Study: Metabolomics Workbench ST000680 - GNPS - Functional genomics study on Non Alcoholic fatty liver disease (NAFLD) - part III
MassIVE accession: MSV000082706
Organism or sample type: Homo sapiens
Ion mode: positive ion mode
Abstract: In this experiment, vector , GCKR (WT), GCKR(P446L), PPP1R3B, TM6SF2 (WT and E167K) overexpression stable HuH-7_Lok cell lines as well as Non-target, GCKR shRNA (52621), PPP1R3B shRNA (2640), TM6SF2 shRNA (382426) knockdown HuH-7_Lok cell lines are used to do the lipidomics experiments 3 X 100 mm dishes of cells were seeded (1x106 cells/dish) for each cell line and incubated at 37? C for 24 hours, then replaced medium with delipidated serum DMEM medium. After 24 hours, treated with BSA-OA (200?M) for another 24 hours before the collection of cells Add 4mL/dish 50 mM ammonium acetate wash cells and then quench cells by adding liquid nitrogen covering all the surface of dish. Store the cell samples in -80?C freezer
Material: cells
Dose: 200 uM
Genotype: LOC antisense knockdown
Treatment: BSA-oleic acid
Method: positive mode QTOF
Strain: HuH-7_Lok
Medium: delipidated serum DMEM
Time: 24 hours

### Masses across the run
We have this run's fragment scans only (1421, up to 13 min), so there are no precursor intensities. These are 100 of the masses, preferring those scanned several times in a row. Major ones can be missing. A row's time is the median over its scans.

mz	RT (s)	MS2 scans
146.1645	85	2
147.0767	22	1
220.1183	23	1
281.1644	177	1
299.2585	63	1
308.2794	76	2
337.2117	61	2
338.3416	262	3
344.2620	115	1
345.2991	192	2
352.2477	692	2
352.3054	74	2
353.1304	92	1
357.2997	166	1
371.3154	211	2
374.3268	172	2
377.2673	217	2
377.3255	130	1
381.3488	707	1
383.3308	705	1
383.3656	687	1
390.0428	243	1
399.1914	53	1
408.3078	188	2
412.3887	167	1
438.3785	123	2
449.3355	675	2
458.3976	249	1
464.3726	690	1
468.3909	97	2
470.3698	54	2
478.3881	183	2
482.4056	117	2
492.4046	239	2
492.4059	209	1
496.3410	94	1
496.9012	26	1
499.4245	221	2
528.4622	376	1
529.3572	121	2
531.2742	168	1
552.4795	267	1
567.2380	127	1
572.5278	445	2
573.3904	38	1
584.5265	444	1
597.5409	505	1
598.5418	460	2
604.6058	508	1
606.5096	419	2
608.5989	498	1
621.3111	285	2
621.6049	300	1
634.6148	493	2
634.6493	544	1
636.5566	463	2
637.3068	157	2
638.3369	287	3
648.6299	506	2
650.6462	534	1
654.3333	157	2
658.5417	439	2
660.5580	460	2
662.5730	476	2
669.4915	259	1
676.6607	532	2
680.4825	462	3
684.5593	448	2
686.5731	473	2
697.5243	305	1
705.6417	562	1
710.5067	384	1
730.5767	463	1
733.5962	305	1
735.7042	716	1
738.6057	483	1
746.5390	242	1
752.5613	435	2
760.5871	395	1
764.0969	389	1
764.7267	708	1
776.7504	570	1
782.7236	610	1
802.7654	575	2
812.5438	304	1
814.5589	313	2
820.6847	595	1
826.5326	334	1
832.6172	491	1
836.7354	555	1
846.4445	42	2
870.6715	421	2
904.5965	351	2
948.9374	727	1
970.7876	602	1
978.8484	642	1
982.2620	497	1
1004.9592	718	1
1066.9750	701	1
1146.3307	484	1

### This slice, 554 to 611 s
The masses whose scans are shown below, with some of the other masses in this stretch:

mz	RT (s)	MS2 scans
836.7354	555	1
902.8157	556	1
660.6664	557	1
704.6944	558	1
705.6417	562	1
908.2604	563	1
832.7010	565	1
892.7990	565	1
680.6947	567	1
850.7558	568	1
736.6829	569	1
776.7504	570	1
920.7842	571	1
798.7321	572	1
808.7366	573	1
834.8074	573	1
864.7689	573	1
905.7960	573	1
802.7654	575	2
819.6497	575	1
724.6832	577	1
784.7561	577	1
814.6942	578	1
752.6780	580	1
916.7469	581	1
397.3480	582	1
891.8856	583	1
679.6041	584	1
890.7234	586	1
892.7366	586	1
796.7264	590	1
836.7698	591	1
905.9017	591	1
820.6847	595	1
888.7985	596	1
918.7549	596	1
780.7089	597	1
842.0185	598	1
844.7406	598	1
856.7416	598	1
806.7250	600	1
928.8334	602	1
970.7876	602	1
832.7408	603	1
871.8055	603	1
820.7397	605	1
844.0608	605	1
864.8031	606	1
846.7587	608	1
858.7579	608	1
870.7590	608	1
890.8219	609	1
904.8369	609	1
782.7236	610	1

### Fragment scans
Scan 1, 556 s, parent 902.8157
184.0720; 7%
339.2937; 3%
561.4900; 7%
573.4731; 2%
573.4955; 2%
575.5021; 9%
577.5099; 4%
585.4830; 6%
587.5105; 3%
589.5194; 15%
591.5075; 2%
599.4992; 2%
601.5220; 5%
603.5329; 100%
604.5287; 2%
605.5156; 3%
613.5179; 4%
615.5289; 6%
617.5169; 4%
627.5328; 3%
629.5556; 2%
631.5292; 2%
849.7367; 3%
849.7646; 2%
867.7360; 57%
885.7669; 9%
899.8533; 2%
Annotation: [M+NH4]+ of TG 54:3, C57H104O6 (rule-based lipid annotation).
Peak assignments: 561.4900 C36H65O4+; 575.5021 C37H67O4+; 589.5194 C38H69O4+; 601.5220 C39H69O4+; 603.5329 C39H71O4+; 617.5169 C39H69O5+

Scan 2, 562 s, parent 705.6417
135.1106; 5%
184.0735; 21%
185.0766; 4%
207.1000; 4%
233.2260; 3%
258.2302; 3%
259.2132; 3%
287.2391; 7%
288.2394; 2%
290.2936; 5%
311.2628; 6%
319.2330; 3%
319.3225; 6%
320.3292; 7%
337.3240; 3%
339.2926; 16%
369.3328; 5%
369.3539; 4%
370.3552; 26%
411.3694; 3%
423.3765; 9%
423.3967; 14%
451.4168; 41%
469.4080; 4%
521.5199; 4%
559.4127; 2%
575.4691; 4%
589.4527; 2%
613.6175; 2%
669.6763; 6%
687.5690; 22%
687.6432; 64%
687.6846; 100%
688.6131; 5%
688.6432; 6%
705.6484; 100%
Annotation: Best ion formula, uncertain: C45H85O5+.

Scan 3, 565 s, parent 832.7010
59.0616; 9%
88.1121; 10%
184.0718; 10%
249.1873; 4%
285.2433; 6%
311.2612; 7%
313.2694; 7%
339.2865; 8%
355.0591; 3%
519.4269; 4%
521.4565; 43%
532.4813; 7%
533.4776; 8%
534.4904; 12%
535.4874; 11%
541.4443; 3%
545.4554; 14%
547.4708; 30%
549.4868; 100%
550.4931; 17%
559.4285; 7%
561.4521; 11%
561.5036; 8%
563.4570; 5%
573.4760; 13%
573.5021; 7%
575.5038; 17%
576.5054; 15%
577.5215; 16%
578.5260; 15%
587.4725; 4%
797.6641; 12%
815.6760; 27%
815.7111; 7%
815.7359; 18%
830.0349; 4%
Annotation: Best ion formula, uncertain: C51H94NO7+.
Peak assignments: 285.2433 C17H33O3+; 521.4565 C33H61O4+; 533.4776 C31H65O6+; 534.4904 C34H64NO3+; 545.4554 C35H61O4+; 547.4708 C35H63O4+; 549.4868 C35H65O4+; 561.4521 C35H61O5+; 575.5038 C37H67O4+; 577.5215 C37H69O4+; 797.6641 C51H89O6+ (loss of H2O + NH3); 815.6760 C51H91O7+ (loss of NH3)

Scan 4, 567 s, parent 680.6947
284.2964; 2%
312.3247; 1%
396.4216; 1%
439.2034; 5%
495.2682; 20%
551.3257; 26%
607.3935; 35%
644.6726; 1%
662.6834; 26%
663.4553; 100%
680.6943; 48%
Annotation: The ion is C44H90NO3+. Much of the strong signal is not assigned to this ion.

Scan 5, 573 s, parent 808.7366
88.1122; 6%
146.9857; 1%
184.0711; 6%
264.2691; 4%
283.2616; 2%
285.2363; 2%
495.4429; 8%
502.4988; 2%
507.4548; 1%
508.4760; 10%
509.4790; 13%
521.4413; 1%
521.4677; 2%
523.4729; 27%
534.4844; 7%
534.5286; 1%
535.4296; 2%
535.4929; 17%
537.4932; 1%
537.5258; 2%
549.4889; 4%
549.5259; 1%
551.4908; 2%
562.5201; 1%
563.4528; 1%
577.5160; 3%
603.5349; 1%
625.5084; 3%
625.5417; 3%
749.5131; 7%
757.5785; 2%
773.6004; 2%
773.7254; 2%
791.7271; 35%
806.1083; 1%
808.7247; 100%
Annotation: Best ion formula, uncertain: C50H98NO6+.
Peak assignments: 264.2691 C18H34N+; 283.2616 C18H35O2+; 495.4429 C31H59O4+; 502.4988 C34H64NO+; 523.4729 C33H63O4+; 534.4844 C34H64NO3+; 537.5258 C35H69O3+; 549.4889 C35H65O4+; 577.5160 C37H69O4+; 625.5417 C38H73O6+

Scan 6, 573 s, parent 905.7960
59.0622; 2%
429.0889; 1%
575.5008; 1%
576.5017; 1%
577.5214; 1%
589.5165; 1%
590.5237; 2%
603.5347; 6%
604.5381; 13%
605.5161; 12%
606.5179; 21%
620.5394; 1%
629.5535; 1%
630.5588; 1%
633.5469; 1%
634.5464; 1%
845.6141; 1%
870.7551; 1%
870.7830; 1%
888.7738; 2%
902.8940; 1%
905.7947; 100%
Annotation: Best ion formula, uncertain: C55H105N2O7+. This ion alone may not settle the call.
Peak assignments: 576.5017 C36H66NO4+; 603.5347 C39H71O4+; 605.5161 C38H69O5+; 870.7551 C55H100NO6+ (loss of H2O + NH3); 905.7947 C55H105N2O7+ precursor

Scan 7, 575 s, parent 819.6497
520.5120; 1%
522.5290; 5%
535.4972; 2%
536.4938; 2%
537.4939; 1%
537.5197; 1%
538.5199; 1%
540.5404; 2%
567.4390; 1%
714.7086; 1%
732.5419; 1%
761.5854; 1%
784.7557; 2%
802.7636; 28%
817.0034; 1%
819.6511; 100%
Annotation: The ion is C51H88NaO6+. This ion alone may not settle the call.

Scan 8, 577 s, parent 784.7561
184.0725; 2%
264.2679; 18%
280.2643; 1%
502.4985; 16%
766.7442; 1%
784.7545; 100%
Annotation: Best ion formula, uncertain: C52H98NO3+. This ion alone may not settle the call.
Peak assignments: 264.2679 C18H34N+; 280.2643 C18H34NO+; 502.4985 C34H64NO+; 784.7545 C52H98NO3+ precursor

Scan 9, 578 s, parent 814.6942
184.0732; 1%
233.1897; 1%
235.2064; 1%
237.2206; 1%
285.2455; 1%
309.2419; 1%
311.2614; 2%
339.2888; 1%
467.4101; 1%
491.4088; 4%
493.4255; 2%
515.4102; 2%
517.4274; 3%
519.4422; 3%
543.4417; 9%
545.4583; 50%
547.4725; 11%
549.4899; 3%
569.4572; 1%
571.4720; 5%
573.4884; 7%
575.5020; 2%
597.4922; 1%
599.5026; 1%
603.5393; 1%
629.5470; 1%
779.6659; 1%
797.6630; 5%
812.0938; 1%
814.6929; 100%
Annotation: Lipid: TG 48:5 (C51H88O6, [M+NH4]+).
Peak assignments: 491.4088 C31H55O4+; 515.4102 C33H55O4+; 517.4274 C33H57O4+; 519.4422 C33H59O4+; 543.4417 C35H59O4+; 545.4583 C35H61O4+; 547.4725 C35H63O4+; 571.4720 C37H63O4+; 573.4884 C37H65O4+; 575.5020 C37H67O4+; 797.6630 C51H89O6+ (loss of NH3); 814.6929 C51H92NO6+ precursor

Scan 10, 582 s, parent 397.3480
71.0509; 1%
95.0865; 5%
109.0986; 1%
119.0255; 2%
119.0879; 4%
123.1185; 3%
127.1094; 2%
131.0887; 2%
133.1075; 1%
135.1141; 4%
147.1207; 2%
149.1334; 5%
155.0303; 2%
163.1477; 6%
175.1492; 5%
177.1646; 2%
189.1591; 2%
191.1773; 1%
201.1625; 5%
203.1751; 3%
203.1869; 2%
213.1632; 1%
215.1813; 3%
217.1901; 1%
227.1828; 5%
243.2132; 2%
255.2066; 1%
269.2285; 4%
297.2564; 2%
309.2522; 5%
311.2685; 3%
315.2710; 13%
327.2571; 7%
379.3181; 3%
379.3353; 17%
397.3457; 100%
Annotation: The ion is C28H45O+.

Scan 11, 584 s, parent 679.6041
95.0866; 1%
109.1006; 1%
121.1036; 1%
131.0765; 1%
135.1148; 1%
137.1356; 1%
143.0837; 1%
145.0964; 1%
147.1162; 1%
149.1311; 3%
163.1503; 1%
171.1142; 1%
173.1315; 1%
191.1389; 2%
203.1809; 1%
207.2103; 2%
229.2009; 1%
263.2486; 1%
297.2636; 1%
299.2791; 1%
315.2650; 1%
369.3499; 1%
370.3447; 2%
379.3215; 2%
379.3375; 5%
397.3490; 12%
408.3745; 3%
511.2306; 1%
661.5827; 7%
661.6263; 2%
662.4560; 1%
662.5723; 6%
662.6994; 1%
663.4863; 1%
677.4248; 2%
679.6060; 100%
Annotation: Best ion formula, uncertain: C46H79O3+.

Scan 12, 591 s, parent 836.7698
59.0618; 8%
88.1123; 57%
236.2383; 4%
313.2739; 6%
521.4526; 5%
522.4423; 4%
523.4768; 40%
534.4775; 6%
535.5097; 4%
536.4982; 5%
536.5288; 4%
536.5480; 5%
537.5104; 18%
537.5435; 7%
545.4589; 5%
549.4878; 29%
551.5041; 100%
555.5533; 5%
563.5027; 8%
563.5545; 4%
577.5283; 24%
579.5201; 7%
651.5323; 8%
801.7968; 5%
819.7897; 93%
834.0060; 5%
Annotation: The ion is C52H102NO6+. This scan alone may not settle the call.
Peak assignments: 236.2383 C16H30N+; 313.2739 C19H37O3+; 521.4526 C33H61O4+; 535.5097 C35H67O3+; 549.4878 C35H65O4+; 551.5041 C35H67O4+; 563.5027 C36H67O4+

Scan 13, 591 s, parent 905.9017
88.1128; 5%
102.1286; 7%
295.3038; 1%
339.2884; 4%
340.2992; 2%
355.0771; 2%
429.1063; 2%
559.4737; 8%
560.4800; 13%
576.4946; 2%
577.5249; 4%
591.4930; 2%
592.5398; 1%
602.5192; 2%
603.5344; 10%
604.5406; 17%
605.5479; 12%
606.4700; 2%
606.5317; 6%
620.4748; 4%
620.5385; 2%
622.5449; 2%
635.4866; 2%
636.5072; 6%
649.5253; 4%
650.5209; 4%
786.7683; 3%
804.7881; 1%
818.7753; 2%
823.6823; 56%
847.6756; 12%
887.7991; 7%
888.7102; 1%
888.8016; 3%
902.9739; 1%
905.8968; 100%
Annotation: By mass alone: 102.1286 C6H16N+, 88.1128 C5H14N+.

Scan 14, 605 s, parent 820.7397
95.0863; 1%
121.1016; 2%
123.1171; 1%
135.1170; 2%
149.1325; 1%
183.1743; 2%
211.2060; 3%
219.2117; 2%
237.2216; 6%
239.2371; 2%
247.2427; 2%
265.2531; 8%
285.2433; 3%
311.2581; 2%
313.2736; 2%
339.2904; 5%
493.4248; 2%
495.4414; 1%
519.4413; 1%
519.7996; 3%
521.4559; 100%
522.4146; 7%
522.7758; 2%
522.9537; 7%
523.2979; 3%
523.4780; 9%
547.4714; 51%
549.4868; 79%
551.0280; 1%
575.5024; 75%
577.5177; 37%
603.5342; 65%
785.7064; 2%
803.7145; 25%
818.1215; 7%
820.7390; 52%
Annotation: [M+NH4]+ of TG 48:2, C51H94O6 (rule-based lipid annotation). Sum composition; the individual chains are not resolved.
Peak assignments: 237.2216 C16H29O+; 265.2531 C18H33O+; 339.2904 C21H39O3+; 521.4559 C33H61O4+; 522.4146 C31H56NO5+; 547.4714 C35H63O4+; 549.4868 C35H65O4+; 575.5024 C37H67O4+; 577.5177 C37H69O4+; 603.5342 C39H71O4+; 803.7145 C51H95O6+ (loss of NH3); 820.7390 C51H98NO6+ precursor

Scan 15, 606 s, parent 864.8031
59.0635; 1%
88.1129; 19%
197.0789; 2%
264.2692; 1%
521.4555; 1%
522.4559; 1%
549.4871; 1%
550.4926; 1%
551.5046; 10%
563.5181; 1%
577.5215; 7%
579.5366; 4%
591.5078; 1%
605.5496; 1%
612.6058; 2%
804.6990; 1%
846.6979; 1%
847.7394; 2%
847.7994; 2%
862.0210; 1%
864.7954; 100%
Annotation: The ion is C54H106NO6+.
Peak assignments: 264.2692 C18H34N+; 549.4871 C35H65O4+; 551.5046 C35H67O4+; 577.5215 C37H69O4+; 579.5366 C37H71O4+; 864.7954 C54H106NO6+ precursor

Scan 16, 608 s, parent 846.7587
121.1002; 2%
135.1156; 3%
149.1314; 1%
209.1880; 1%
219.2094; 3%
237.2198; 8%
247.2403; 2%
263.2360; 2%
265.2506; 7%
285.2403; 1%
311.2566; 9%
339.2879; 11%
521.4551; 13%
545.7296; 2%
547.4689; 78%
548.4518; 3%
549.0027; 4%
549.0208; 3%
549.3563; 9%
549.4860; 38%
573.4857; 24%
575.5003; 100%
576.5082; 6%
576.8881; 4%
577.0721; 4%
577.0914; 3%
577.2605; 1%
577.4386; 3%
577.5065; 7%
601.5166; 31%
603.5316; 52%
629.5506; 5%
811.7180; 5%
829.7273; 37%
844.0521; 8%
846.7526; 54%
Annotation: triacylglycerol; TG 50:3; C53H96O6; [M+NH4]+.
Peak assignments: 237.2198 C16H29O+; 265.2506 C18H33O+; 311.2566 C19H35O3+; 339.2879 C21H39O3+; 521.4551 C33H61O4+; 547.4689 C35H63O4+; 549.4860 C35H65O4+; 573.4857 C37H65O4+; 575.5003 C37H67O4+; 601.5166 C39H69O4+; 603.5316 C39H71O4+; 629.5506 C41H73O4+; 811.7180 C53H95O5+ (loss of H2O + NH3); 829.7273 C53H97O6+ (loss of NH3); 846.7526 C53H100NO6+ precursor

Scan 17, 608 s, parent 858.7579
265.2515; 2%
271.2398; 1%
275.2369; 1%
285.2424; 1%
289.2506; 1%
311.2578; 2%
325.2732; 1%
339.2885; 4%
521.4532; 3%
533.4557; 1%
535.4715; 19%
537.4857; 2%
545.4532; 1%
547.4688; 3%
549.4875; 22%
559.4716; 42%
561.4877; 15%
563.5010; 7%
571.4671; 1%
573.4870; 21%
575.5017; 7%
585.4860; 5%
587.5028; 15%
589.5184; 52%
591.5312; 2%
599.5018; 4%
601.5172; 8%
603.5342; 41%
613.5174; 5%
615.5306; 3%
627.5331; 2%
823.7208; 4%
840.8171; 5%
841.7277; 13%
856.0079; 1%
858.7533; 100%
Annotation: [M+NH4]+ of TG 51:4, C54H96O6 (rule-based lipid annotation).
Peak assignments: 339.2885 C21H39O3+; 521.4532 C33H61O4+; 535.4715 C34H63O4+; 547.4688 C35H63O4+; 549.4875 C35H65O4+; 559.4716 C36H63O4+; 561.4877 C36H65O4+; 563.5010 C36H67O4+; 573.4870 C37H65O4+; 575.5017 C37H67O4+; 585.4860 C38H65O4+; 587.5028 C38H67O4+; 589.5184 C38H69O4+; 591.5312 C38H71O4+; 599.5018 C39H67O4+; 601.5172 C39H69O4+; 603.5342 C39H71O4+; 613.5174 C40H69O4+; 615.5306 C40H71O4+; 823.7208 C54H95O5+ (loss of H2O + NH3); 841.7277 C54H97O6+ (loss of NH3); 858.7533 C54H100NO6+ precursor

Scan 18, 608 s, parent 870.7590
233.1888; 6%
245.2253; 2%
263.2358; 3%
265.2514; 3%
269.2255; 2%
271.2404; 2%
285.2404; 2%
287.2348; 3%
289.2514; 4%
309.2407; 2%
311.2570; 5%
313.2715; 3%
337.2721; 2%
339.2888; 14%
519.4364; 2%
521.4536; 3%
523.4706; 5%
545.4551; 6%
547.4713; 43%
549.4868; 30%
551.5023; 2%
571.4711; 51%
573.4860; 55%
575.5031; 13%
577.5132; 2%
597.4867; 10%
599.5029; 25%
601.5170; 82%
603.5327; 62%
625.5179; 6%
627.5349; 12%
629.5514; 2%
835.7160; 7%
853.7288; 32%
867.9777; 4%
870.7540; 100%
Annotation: Level 3: TG 52:5 | C55H96O6 | [M+NH4]+. Only the total of carbons and double bonds is known.
Peak assignments: 233.1888 C16H25O+; 289.2514 C20H33O+; 311.2570 C19H35O3+; 313.2715 C19H37O3+; 339.2888 C21H39O3+; 523.4706 C33H63O4+; 545.4551 C35H61O4+; 547.4713 C35H63O4+; 549.4868 C35H65O4+; 571.4711 C37H63O4+; 573.4860 C37H65O4+; 575.5031 C37H67O4+; 597.4867 C39H65O4+; 599.5029 C39H67O4+; 601.5170 C39H69O4+; 603.5327 C39H71O4+; 625.5179 C41H69O4+; 627.5349 C41H71O4+; 835.7160 C55H95O5+ (loss of H2O + NH3); 853.7288 C55H97O6+ (loss of NH3); 870.7540 C55H100NO6+ precursor

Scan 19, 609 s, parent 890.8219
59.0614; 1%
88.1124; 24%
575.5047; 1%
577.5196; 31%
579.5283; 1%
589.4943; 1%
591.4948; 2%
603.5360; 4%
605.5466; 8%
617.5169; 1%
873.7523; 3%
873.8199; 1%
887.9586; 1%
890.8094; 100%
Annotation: The ion is C56H108NO6+. Class: Glycerolipids.
Peak assignments: 577.5196 C37H69O4+; 591.4948 C37H67O5+; 603.5360 C39H71O4+; 605.5466 C39H73O4+; 890.8094 C56H108NO6+ precursor

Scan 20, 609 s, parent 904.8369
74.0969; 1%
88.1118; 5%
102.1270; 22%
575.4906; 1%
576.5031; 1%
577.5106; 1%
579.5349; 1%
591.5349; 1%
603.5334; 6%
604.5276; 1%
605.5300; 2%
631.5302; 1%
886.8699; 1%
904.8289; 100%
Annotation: Best ion formula, uncertain: C57H110NO6+.
Peak assignments: 579.5349 C37H71O4+; 603.5334 C39H71O4+; 904.8289 C57H110NO6+ precursor

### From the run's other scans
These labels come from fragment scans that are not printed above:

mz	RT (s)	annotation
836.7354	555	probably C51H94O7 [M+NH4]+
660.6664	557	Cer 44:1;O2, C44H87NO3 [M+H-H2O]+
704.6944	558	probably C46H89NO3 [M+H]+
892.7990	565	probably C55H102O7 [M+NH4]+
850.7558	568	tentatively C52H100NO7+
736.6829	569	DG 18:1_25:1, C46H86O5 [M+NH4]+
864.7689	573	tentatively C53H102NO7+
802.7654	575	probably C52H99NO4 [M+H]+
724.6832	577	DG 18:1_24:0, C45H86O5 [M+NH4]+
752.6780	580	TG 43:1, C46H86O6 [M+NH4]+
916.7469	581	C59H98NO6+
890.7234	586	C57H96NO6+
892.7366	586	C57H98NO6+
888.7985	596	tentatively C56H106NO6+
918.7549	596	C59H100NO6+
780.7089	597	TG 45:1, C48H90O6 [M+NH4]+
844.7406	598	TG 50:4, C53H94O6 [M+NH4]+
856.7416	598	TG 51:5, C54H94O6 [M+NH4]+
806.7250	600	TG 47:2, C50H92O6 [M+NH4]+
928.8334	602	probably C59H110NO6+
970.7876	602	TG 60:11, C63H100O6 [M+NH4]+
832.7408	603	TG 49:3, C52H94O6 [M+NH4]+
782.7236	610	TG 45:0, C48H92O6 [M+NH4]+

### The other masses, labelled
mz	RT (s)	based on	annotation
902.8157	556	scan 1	TG 54:3, C57H104O6 [M+NH4]+
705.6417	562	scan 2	tentatively C45H85O5+
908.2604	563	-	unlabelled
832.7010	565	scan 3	tentatively C51H94NO7+
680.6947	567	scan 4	probably C44H90NO3+ (the spectrum may be mixed)
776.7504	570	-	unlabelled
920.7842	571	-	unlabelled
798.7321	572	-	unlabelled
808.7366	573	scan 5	tentatively C50H98NO6+
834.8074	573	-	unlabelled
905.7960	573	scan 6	tentatively C55H105N2O7+
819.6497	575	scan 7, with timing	probably [M+Na]+ of the molecule that gives 814.6942 (TG 48:5)
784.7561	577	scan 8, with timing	probably [M+H-H2O]+ of the molecule that gives 802.7654 (C52H99NO4)
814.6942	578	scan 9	TG 48:5, C51H88O6 [M+NH4]+
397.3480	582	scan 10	probably C28H45O+
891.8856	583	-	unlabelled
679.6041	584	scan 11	tentatively C46H79O3+
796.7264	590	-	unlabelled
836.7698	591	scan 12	probably C52H102NO6+
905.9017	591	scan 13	unlabelled
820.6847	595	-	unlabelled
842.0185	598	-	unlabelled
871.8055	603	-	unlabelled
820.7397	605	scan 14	TG 48:2, C51H94O6 [M+NH4]+
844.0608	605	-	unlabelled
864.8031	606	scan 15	C54H106NO6+
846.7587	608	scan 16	TG 50:3, C53H96O6 [M+NH4]+
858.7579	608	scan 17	TG 51:4, C54H96O6 [M+NH4]+
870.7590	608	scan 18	TG 52:5, C55H96O6 [M+NH4]+
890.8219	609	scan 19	C56H108NO6+
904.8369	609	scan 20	tentatively C57H110NO6+

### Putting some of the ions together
- At 575 s, 2 masses probably come from one molecule, C52H99NO4: 802.7654 [M+H]+ and 784.7561 [M+H-H2O]+.
- At 578 s, 2 masses probably come from one molecule, TG 48:5 (C51H88O6): 814.6942 [M+NH4]+ and 819.6497 [M+Na]+.